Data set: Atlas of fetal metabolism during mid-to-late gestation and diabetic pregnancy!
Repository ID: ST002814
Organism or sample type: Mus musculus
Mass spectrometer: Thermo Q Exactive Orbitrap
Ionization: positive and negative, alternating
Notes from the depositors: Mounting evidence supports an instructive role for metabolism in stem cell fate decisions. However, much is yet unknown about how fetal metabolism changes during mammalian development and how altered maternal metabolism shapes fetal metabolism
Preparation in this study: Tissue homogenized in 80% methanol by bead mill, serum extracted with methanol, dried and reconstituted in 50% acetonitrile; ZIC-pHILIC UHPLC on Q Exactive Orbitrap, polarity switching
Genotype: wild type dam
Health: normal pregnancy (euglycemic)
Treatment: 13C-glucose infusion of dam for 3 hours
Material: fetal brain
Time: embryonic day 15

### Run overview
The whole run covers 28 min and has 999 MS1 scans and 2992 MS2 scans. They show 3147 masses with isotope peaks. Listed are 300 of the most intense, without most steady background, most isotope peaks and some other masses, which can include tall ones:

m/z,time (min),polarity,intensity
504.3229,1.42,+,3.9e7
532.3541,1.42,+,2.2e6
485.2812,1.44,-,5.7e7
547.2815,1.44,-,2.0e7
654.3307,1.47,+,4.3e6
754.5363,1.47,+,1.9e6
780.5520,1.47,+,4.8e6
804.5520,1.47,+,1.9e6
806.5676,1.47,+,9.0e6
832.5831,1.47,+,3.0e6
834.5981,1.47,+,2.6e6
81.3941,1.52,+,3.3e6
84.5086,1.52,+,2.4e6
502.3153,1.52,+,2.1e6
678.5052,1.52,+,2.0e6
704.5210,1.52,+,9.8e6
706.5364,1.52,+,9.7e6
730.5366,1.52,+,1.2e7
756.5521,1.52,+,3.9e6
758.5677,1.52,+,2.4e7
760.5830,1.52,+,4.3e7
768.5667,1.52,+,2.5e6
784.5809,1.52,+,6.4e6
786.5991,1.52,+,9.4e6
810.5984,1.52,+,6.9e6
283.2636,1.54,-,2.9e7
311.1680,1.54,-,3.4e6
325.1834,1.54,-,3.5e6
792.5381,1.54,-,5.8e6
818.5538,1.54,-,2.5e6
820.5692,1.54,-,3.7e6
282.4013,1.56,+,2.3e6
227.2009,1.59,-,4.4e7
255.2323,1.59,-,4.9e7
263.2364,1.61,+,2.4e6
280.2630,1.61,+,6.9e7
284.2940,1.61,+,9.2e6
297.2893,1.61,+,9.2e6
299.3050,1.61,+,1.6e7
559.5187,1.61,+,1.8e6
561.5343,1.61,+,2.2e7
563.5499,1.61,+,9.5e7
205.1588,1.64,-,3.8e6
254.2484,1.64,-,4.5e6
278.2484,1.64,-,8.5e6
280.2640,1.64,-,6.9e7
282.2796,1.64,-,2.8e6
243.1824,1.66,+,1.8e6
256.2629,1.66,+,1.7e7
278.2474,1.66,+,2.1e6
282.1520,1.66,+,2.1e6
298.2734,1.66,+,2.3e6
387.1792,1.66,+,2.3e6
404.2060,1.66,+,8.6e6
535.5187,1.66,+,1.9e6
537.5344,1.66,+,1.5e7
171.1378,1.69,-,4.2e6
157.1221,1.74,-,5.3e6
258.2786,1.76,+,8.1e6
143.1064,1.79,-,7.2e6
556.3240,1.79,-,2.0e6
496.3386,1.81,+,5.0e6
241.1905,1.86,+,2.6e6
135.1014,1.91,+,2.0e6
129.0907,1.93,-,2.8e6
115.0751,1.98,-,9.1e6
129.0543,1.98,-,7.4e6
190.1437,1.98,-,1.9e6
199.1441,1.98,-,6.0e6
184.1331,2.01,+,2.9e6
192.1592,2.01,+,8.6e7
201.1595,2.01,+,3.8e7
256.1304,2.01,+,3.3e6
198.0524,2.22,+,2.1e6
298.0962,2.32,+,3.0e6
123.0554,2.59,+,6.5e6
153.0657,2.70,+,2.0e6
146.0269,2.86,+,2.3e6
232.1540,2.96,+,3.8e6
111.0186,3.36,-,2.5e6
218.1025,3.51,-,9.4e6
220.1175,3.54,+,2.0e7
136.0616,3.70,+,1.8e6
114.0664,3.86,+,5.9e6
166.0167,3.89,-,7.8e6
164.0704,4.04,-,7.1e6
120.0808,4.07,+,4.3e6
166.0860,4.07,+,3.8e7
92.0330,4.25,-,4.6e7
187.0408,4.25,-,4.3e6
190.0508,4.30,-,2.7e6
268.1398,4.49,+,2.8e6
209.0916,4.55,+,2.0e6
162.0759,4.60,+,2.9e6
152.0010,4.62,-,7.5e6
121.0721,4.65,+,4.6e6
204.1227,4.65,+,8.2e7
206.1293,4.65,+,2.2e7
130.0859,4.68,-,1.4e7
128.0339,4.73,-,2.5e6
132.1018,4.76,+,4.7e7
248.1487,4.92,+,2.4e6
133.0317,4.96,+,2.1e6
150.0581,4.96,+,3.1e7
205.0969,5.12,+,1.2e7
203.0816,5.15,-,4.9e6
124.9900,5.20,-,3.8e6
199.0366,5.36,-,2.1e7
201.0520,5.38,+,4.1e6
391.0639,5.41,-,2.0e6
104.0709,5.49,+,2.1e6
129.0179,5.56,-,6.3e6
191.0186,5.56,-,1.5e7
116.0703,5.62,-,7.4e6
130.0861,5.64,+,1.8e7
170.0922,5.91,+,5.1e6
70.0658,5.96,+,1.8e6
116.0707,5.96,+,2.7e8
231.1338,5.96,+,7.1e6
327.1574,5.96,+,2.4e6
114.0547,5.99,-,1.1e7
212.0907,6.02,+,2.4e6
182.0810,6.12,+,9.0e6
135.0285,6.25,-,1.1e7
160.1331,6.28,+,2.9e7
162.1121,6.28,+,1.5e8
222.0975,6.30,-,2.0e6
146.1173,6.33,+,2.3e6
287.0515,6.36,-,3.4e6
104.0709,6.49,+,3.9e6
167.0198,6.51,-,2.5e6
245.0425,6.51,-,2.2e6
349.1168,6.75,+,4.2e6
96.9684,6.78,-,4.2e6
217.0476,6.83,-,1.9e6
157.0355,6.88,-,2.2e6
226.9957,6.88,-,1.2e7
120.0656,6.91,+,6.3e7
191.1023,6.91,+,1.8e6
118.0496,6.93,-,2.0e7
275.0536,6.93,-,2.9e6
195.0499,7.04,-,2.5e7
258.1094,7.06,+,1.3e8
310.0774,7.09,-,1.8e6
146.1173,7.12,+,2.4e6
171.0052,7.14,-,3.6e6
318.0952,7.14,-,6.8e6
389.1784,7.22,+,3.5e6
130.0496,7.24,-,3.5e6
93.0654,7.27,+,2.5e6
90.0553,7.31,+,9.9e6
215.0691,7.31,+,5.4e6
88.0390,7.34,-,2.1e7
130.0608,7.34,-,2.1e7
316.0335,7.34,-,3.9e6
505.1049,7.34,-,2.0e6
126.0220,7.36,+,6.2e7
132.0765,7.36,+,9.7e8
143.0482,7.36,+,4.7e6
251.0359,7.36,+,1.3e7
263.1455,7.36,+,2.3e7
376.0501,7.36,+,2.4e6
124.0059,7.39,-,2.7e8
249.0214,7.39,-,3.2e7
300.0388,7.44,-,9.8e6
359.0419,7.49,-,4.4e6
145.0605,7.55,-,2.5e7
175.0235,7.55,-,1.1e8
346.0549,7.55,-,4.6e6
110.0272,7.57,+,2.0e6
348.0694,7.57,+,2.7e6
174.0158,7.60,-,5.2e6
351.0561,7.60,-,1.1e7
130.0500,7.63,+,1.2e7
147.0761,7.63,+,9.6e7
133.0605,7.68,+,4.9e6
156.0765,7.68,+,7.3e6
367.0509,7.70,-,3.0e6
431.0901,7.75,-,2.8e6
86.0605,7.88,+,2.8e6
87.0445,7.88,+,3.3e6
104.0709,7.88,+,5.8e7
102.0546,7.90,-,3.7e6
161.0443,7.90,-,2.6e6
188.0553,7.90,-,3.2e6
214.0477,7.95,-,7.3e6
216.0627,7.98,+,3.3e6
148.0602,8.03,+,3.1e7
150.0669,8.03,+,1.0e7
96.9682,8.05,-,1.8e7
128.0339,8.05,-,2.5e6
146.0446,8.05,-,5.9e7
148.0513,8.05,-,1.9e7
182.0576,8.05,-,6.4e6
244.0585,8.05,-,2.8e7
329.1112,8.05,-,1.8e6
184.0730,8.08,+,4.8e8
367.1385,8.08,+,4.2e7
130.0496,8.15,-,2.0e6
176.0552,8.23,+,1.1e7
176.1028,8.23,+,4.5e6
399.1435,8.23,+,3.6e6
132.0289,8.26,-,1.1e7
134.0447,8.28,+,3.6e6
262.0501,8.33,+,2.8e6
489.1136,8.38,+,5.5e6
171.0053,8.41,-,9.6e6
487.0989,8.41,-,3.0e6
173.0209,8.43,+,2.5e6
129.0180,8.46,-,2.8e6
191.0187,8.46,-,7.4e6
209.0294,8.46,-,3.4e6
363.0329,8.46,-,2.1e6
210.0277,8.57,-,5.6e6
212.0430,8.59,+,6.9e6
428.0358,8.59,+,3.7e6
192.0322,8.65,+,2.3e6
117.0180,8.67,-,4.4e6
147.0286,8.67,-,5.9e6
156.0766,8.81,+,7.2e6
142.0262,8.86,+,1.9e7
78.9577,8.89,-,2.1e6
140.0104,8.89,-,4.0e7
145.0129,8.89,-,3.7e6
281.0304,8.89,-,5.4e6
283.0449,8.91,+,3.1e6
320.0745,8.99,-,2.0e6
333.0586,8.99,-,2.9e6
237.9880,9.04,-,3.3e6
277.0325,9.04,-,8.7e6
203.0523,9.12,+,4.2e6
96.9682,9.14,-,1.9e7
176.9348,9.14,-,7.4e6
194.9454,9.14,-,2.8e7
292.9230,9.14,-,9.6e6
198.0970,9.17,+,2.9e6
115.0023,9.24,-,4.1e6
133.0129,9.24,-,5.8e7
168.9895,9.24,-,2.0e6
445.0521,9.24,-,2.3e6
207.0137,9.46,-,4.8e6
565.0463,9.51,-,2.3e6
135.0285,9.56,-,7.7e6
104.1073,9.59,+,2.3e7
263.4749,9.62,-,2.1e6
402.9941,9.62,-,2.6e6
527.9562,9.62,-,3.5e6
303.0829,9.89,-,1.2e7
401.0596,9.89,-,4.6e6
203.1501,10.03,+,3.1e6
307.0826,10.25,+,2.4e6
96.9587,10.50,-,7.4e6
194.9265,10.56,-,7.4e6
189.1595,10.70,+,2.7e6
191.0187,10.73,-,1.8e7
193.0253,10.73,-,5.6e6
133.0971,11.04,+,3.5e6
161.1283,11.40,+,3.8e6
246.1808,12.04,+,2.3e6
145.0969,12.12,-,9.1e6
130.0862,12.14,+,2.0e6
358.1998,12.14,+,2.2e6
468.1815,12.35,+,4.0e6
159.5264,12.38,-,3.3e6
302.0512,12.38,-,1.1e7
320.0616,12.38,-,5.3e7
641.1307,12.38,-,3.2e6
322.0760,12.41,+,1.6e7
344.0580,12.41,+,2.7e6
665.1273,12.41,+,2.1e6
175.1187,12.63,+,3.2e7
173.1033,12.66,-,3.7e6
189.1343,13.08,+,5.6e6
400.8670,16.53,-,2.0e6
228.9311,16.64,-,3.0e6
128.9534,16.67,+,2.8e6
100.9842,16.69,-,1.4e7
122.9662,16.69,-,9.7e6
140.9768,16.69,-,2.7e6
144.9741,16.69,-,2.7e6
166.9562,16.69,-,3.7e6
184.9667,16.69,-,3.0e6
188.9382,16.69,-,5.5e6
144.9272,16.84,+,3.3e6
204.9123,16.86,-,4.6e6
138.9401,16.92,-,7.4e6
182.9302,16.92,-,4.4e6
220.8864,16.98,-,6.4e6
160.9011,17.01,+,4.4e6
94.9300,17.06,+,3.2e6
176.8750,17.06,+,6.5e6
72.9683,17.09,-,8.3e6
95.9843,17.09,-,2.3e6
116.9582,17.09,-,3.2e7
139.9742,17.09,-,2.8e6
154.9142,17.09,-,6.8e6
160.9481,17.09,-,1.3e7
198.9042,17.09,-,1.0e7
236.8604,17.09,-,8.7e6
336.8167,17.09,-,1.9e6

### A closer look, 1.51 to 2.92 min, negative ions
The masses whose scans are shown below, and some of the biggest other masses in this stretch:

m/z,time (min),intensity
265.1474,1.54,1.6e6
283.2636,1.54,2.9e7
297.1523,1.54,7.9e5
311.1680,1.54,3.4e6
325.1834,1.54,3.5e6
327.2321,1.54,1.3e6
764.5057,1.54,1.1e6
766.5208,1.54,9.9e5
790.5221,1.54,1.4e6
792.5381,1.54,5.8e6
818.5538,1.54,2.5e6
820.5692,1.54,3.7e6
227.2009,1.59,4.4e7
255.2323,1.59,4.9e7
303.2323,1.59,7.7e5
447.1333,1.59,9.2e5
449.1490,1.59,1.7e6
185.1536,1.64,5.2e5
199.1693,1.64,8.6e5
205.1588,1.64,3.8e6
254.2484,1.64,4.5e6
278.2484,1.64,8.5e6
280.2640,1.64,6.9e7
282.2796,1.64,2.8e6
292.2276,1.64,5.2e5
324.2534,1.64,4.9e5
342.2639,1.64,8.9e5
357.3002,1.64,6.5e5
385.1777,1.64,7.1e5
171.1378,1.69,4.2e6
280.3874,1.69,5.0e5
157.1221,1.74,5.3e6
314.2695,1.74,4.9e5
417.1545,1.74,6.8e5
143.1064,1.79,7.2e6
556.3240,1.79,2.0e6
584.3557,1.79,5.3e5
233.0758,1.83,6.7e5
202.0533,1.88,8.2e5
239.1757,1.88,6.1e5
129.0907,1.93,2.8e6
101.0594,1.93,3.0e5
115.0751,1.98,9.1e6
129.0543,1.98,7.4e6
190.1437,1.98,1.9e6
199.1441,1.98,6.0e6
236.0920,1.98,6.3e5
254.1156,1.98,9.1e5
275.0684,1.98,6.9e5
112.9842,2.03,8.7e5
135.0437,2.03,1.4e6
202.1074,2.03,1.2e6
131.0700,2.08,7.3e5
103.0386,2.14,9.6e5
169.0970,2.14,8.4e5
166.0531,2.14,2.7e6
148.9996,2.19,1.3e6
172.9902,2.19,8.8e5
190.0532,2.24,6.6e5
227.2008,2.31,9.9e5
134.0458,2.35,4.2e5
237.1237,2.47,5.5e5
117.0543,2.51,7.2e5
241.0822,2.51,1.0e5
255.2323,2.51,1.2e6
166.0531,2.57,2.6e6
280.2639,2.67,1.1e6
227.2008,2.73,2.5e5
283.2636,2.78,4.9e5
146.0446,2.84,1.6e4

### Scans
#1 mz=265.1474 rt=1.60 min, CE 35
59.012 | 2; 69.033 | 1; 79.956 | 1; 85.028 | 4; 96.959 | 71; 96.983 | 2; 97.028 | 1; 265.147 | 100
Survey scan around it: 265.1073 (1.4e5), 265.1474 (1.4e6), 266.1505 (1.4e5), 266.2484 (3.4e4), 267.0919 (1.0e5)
Ion formula probably C12H25O4S-. A better scan would help confirm this.

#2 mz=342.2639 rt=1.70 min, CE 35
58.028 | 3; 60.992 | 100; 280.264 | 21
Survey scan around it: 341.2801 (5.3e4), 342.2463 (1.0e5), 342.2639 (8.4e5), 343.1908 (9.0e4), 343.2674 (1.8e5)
Ion formula C19H36NO4-; adduct and structure open. Another ion of the same compound would help confirm this.

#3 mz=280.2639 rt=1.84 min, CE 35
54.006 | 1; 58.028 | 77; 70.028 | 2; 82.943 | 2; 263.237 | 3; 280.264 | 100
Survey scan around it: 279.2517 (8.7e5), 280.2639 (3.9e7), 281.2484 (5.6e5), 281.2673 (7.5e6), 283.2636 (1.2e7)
Ion formula C18H34NO-; adduct and structure open.

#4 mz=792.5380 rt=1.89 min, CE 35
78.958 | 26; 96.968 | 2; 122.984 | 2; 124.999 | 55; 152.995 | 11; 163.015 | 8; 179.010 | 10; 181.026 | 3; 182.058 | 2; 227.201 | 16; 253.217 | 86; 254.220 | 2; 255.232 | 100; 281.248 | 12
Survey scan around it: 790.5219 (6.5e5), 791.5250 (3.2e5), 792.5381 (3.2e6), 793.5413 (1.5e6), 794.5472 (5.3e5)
[M-H]- of C41H80NO11P; a weak lead is CCCCCCCCCCCCCCCC(=O)OCC(COP(=O)(O)OCCNC(=O)OCCOC)OC(=O)CCCCCCCCCCCCCCC or something close to it.
Peak formulas, by exact mass:
227.201 = C14H27O2-
253.217 = C16H29O2-
255.232 = C16H31O2-
281.248 = C18H33O2-

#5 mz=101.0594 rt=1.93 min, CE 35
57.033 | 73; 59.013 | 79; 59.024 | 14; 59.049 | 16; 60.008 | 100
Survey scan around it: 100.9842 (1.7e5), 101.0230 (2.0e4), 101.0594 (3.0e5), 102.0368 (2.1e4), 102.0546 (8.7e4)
Mass differences fit C2H2O to 59.049, C3H6 to 59.013.

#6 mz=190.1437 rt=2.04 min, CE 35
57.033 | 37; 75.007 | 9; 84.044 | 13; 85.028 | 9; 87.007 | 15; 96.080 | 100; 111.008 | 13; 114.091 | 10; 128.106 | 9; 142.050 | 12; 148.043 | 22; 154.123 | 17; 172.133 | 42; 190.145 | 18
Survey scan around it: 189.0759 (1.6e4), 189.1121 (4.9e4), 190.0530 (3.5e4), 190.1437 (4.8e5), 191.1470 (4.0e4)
Ion formula C9H20NO3-; adduct and structure open. A better scan would help confirm this.

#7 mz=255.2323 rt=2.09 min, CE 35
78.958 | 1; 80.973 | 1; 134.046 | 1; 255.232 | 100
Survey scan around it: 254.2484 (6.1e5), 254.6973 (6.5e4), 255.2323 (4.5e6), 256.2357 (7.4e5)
Ion formula C16H31O2-; adduct and structure open.

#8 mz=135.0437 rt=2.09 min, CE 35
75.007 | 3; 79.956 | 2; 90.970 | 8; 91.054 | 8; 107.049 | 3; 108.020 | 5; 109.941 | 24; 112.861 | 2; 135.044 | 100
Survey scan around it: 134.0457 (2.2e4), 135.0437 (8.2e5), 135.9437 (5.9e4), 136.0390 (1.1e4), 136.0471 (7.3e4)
Mass differences fit CO to 107.049, CO2 to 91.054. By mass alone: 108.020 C4H2N3O-.

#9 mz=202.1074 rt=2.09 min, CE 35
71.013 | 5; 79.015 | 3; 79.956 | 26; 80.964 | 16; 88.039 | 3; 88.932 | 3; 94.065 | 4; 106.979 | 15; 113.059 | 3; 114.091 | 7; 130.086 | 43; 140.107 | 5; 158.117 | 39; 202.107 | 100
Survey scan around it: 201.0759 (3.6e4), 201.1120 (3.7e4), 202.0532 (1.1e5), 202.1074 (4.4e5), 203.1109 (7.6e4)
Ion formula probably C9H16NO4-. This spectrum alone may not be enough to confirm it.

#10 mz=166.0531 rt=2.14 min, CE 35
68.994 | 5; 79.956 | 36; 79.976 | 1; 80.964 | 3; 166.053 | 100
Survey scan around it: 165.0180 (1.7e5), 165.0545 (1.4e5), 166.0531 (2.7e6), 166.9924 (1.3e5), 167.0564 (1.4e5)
Likely inorganic or metal-containing ion. A better scan would help confirm this.

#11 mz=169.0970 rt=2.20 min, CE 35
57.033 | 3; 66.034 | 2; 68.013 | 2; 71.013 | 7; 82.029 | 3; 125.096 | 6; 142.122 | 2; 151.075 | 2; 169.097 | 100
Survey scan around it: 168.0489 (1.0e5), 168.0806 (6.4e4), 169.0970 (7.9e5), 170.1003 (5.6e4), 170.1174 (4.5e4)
Ion formula probably C8H13N2O2-. This spectrum alone may not be enough to confirm it.

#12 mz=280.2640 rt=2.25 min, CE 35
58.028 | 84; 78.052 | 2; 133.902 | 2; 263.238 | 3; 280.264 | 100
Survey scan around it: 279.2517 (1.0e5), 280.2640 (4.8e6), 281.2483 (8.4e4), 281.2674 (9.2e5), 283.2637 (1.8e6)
Ion formula C18H34NO-; adduct and structure open.

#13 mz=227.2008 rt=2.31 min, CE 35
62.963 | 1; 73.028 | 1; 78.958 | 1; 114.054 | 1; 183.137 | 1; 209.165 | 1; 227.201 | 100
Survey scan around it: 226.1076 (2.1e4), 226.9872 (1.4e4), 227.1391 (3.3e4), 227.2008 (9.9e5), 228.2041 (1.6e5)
Ion formula probably C14H27O2-. A better scan would help confirm this.

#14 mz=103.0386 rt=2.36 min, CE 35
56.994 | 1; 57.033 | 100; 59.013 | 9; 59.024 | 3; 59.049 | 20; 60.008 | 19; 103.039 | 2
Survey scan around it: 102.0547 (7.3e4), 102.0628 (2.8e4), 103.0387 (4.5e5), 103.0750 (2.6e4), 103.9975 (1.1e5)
Mass differences fit CO2 to 59.049, CH2O2 to 57.033.

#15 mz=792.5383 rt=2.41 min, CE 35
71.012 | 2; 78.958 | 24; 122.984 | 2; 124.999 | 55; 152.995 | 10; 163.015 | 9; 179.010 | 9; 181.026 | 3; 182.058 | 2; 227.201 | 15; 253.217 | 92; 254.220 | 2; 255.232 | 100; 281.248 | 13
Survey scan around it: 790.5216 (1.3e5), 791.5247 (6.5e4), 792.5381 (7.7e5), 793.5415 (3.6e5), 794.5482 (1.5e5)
[M-H]- of C41H80NO11P; a weak lead is CCCCCCCCCCCCCCCC(=O)OCC(COP(=O)(O)OCCNC(=O)OCCOC)OC(=O)CCCCCCCCCCCCCCC or something close to it.
Peak formulas, by exact mass:
227.201 = C14H27O2-
253.217 = C16H29O2-
255.232 = C16H31O2-
281.248 = C18H33O2-

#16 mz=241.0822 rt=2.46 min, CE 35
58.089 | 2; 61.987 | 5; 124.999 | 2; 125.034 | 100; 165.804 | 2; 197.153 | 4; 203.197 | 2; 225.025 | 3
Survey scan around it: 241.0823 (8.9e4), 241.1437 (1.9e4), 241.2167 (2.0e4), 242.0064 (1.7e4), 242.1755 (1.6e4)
[M-H]- of C10H14N2O5, probably Thymidine, Cc1cn(C2CC(O)C(CO)O2)c(=O)[nH]c1=O.

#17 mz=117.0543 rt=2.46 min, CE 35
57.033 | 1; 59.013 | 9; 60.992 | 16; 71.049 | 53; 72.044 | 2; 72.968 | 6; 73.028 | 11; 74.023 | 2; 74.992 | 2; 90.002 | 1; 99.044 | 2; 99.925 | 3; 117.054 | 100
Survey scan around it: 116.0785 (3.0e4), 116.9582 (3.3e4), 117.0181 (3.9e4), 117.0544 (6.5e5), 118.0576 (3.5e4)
Mass differences fit CH2O2 to 71.049, C4H8 to 60.992.

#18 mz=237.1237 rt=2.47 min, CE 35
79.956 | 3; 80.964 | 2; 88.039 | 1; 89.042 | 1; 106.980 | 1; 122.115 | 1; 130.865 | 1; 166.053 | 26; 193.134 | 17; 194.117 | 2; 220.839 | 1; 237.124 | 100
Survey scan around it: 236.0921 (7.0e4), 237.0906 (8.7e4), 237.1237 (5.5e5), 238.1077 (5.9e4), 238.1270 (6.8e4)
Ion formula probably C12H17N2O3-. A better scan would help confirm this.

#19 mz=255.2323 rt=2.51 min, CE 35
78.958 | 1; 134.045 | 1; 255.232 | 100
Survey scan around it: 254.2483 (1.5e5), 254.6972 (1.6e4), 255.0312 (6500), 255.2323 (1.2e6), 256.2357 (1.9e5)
Ion C16H31O2-, likely [M-H]- of C16H32O2; structure open.

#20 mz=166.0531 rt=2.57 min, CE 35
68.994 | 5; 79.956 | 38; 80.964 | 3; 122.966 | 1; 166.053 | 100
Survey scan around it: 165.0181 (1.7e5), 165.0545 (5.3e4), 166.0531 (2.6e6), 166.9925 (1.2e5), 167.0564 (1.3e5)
Likely inorganic or metal-containing ion. A better scan would help confirm this.

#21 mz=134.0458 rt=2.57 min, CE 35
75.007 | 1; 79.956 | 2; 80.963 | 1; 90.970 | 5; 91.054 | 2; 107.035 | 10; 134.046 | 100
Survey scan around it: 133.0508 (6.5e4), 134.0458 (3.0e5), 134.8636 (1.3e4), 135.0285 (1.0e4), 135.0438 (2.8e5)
Ion formula C4H8NO4-; adduct and structure open. A better scan would help confirm this.

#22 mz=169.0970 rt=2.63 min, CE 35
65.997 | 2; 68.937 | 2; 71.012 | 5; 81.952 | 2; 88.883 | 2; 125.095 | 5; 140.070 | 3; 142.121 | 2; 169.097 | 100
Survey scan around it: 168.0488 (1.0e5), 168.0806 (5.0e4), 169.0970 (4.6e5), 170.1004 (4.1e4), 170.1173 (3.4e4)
Ion formula probably C8H13N2O2-. This spectrum alone may not be enough to confirm it.

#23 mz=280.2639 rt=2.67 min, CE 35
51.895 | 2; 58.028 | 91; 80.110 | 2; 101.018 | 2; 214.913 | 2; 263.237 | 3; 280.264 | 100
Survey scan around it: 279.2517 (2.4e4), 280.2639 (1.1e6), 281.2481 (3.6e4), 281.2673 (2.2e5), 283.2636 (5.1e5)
Ion formula C18H34NO-; adduct and structure open.

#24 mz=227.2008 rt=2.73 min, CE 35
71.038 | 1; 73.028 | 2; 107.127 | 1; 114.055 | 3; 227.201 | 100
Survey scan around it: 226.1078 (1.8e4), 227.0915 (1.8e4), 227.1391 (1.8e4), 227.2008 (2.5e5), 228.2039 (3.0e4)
Ion formula probably C14H27O2-.

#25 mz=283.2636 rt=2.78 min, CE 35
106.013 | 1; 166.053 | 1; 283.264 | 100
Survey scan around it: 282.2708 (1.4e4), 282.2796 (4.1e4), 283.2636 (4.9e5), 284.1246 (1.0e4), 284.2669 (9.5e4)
Ion formula C18H35O2-; adduct and structure open. A better scan would help confirm this.

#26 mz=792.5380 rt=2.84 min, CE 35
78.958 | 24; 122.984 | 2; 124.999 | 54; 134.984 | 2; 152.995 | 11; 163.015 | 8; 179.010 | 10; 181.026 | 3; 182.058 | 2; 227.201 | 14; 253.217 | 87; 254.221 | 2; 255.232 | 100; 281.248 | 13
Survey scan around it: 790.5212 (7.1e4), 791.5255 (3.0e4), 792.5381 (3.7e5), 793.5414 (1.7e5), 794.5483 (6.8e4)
[M-H]- of C41H80NO11P; a weak lead is CCCCCCCCCCCCCCCC(=O)OCC(COP(=O)(O)OCCNC(=O)OCCOC)OC(=O)CCCCCCCCCCCCCCC or something close to it.
Peak formulas, by exact mass:
227.201 = C14H27O2-
253.217 = C16H29O2-
255.232 = C16H31O2-
281.248 = C18H33O2-

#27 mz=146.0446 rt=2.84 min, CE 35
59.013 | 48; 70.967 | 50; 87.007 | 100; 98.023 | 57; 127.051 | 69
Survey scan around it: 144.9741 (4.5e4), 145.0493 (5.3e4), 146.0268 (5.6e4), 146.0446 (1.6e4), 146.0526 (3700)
Ion formula probably C5H8NO4-. Possibly formed in the source. The spectrum may be mixed.

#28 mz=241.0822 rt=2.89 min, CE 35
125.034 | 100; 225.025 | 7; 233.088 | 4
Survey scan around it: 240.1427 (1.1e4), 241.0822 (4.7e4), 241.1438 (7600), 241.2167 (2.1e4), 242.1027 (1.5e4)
Ion C10H13N2O5-, likely [M-H]- of C10H14N2O5; structure open.

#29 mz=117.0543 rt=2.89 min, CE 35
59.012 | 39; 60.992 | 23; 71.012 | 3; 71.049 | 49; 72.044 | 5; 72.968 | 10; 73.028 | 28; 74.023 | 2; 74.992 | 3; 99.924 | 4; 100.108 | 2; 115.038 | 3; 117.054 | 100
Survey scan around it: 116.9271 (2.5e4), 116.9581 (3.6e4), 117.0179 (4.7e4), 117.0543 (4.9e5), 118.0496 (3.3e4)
Mass differences fit CH2O2 to 71.049, C4H8 to 60.992.

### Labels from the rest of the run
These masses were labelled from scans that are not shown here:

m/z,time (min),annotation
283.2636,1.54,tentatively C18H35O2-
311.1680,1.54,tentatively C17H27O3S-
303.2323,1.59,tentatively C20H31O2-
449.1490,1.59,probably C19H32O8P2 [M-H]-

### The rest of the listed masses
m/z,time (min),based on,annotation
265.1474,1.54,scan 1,tentatively C12H25O4S-
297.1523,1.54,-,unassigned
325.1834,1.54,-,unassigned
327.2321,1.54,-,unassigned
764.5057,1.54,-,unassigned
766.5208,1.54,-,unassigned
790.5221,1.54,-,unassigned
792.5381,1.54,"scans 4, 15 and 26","tentatively CCCCCCCCCCCCCCCC(=O)OCC(COP(=O)(O)OCCNC(=O)OCCOC)OC(=O)CCCCCCCCCCCCCCC or an isomer, C41H80NO11P [M-H]-"
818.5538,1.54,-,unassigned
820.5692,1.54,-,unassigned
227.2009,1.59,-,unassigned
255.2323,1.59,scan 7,probably C16H31O2-
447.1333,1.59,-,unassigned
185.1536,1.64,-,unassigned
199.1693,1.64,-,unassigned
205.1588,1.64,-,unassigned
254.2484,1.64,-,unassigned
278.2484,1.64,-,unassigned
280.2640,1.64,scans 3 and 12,probably C18H34NO-
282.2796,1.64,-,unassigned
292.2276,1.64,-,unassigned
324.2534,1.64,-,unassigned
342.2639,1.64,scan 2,probably C19H36NO4-
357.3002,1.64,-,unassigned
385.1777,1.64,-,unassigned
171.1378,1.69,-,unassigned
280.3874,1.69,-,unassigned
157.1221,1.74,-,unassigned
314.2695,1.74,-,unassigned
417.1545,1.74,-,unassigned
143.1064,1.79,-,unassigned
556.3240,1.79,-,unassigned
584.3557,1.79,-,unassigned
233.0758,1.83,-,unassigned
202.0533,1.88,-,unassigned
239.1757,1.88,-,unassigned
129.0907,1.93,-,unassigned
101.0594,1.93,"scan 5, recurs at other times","unassigned (perhaps background, or a peak's tail)"
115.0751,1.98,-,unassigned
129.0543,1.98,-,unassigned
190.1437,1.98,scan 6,probably C9H20NO3-
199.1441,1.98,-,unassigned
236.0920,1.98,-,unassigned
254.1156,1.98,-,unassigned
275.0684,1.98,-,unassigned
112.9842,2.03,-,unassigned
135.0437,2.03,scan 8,unassigned
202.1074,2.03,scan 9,tentatively C9H16NO4-
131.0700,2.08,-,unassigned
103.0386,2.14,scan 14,unassigned
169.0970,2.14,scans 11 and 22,tentatively C8H13N2O2-
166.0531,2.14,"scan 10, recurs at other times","probably an inorganic or metal-containing ion (perhaps background, or a peak's tail)"
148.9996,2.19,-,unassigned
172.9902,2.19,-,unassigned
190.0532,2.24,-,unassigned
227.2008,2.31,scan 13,tentatively C14H27O2-
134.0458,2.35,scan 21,probably C4H8NO4-
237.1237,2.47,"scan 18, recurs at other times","tentatively C12H17N2O3- (perhaps background, or a peak's tail)"
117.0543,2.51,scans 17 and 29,unassigned
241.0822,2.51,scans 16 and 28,"likely Thymidine, C10H14N2O5 [M-H]-"
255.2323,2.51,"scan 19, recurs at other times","probably C16H32O2 [M-H]- (perhaps background, or a peak's tail)"
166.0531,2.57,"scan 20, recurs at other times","probably an inorganic or metal-containing ion (perhaps background, or a peak's tail)"
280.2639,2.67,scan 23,probably C18H34NO-
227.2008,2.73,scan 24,tentatively C14H27O2-
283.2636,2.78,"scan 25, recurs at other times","probably C18H35O2- (perhaps background, or a peak's tail)"
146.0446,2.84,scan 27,tentatively C5H8NO4- (the spectrum may be mixed)